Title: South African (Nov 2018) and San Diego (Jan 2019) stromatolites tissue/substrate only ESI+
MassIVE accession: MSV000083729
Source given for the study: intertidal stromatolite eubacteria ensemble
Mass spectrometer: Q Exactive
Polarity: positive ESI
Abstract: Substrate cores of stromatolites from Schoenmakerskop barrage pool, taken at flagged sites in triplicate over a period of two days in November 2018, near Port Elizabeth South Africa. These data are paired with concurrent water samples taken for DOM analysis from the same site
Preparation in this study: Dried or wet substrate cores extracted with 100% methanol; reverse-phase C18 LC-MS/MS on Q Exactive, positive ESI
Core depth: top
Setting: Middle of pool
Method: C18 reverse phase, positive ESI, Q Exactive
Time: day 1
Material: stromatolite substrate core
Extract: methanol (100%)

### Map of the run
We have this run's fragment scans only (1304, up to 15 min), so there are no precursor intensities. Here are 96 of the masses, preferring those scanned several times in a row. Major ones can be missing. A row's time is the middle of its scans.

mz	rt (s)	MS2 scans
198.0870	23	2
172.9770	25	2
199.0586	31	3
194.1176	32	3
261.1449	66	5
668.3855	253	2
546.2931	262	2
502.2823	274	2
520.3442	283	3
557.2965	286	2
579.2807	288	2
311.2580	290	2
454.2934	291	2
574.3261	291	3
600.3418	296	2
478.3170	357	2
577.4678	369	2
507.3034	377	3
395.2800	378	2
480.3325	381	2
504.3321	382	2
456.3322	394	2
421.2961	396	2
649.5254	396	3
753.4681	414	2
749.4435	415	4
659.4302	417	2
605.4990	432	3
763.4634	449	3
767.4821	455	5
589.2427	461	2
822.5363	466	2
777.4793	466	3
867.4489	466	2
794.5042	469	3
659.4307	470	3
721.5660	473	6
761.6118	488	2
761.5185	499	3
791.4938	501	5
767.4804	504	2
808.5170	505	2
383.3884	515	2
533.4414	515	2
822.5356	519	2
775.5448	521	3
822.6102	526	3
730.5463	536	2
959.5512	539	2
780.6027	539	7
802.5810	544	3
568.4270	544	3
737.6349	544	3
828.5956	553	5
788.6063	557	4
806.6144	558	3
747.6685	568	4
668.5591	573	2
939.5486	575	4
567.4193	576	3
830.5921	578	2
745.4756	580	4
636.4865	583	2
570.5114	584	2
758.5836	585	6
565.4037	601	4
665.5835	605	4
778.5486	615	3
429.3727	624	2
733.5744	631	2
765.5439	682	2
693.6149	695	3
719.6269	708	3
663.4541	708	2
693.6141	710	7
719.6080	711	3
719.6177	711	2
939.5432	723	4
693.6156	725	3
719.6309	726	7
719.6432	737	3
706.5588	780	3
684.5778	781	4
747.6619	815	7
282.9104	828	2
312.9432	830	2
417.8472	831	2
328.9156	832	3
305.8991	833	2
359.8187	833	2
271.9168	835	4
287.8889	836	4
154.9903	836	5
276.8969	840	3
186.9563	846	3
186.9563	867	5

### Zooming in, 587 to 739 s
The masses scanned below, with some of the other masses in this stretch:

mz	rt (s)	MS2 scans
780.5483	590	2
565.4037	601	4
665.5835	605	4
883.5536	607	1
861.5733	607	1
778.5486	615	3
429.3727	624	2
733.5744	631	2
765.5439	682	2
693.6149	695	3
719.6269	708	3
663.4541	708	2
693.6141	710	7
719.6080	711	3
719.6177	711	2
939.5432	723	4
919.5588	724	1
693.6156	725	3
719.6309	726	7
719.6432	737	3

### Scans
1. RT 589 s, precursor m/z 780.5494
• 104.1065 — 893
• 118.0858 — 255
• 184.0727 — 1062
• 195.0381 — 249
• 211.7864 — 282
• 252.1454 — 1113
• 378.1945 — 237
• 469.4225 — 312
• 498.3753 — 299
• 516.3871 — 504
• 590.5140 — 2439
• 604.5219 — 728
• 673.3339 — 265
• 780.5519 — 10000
By mass alone: 118.0858 C5H12NO2+, 104.1065 C5H14NO+. Possible markers: 104.1065 (choline).

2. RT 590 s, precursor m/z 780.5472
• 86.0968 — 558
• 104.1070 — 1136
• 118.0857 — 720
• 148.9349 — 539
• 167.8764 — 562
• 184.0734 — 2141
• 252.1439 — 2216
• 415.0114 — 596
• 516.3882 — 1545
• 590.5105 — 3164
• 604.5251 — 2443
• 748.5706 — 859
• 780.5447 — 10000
By mass alone: 118.0857 C5H12NO2+, 104.1070 C5H14NO+, 86.0968 C5H12N+. Possible markers: 104.1070 (choline).

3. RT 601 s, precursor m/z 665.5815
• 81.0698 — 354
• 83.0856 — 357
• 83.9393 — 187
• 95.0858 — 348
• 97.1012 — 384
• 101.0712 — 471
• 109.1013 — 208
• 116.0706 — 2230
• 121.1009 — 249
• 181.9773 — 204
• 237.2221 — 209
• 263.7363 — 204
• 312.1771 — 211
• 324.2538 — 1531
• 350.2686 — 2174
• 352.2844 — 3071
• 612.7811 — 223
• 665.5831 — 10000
By mass alone: 121.1009 C9H13+, 116.0706 C5H10NO2+, 109.1013 C8H13+, 101.0712 C4H9N2O+, 97.1012 C7H13+, 95.0858 C7H11+, 83.0856 C6H11+, 81.0698 C6H9+. Ranked ion formulas (unconfirmed): C40H77N2O5+ 0.43.

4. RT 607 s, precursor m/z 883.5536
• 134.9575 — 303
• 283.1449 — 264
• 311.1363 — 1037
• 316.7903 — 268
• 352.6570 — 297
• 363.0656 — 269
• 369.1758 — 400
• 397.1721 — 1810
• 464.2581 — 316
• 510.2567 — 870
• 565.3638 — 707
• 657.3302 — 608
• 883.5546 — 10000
Likely formula C50H76N4O8 ([M+Na]+, ion C50H76N4NaO8+). This ion alone may not settle the call.
Fragment ions:
510.2567: C26H37N3NaO6+
657.3302: C37H48NNaO8+•
883.5546: C50H76N4NaO8+ precursor

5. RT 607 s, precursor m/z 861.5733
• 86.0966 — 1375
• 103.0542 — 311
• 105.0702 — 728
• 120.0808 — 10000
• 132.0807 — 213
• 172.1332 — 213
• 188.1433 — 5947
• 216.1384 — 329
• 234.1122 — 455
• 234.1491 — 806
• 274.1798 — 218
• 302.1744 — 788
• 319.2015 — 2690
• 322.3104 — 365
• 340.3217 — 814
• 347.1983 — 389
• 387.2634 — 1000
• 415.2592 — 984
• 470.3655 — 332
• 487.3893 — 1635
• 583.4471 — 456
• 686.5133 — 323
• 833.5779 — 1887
Comes out with scan 4, and together they fit one molecule, C50H76N4O8, as [M+Na]+ there and [M+H]+ here. The ion is then C50H77N4O8+.
Fragment ions:
86.0966: C5H12N+
105.0702: C8H9+
120.0808: C8H10N+
188.1433: C13H18N+
234.1122: C13H16NO3+
234.1491: C14H20NO2+
302.1744: C18H24NO3+
319.2015: C18H27N2O3+
340.3217: C21H42NO2+
387.2634: C23H35N2O3+
415.2592: C24H35N2O4+
487.3893: C30H51N2O3+
583.4471: C36H59N2O4+
833.5779: C49H77N4O7+ (CO lost)

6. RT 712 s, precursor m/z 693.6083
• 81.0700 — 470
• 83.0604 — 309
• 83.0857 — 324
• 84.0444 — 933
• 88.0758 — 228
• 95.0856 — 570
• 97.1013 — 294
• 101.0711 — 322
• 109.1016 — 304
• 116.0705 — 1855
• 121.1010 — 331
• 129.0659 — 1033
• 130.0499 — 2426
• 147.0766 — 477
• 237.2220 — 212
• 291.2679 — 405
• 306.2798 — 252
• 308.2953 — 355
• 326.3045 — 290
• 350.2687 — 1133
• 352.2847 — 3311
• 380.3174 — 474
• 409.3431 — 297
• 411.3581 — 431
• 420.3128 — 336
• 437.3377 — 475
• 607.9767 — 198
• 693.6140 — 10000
By mass alone: 147.0766 C5H11N2O3+, 130.0499 C5H8NO3+, 129.0659 C5H9N2O2+, 121.1010 C9H13+, 116.0705 C5H10NO2+, 109.1016 C8H13+, 101.0711 C4H9N2O+, 97.1013 C7H13+, 95.0856 C7H11+, 88.0758 C4H10NO+, 84.0444 C4H6NO+, 83.0857 C6H11+, 83.0604 C4H7N2+, 81.0700 C6H9+. Possible markers: 84.0444 (glutamate or glutamine fragment).

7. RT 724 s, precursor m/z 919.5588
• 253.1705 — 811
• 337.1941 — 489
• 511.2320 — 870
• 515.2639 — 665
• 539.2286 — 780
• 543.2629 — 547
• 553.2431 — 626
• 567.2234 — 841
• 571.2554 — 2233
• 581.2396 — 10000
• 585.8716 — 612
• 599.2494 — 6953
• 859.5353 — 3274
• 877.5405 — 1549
Best ion formula, uncertain: C55H75N4O8+.
Fragment ions:
253.1705: C17H21N2+
337.1941: C26H25+
539.2286: C31H31N4O5+
553.2431: C32H33N4O5+
567.2234: C32H31N4O6+
571.2554: C32H35N4O6+
581.2396: C33H33N4O6+
599.2494: C33H35N4O7+
859.5353: C53H71N4O6+ (C2H4O2 lost)
877.5405: C54H73N2O8+ (CH2N2 lost)

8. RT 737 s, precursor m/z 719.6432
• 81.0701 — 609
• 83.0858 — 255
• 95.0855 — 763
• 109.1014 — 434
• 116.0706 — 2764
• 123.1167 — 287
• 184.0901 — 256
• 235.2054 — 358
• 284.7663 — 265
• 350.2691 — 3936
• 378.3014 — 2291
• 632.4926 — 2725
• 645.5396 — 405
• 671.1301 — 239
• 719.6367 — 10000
By mass alone: 123.1167 C9H15+, 116.0706 C5H10NO2+, 109.1014 C8H13+, 95.0855 C7H11+, 83.0858 C6H11+, 81.0701 C6H9+.

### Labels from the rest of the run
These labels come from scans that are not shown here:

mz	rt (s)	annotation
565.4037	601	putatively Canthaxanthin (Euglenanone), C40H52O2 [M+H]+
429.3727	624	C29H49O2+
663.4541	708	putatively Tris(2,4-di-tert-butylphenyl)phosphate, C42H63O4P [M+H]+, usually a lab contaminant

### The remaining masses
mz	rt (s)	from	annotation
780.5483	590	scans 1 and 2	unknown
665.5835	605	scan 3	unknown
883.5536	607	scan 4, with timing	probably [M+Na]+ of the molecule that gives 861.5733 (C50H76N4O8)
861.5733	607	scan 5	probably C50H76N4O8 [M+H]+
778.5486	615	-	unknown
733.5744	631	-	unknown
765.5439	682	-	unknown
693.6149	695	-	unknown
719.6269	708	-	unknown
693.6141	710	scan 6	unknown
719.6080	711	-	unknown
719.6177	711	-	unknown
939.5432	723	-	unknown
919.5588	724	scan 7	tentatively C55H75N4O8+
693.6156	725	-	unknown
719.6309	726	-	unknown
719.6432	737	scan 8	unknown

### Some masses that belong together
- At 607 s, 2 masses probably come from one molecule, C50H76N4O8: 861.5733 [M+H]+ and 883.5536 [M+Na]+.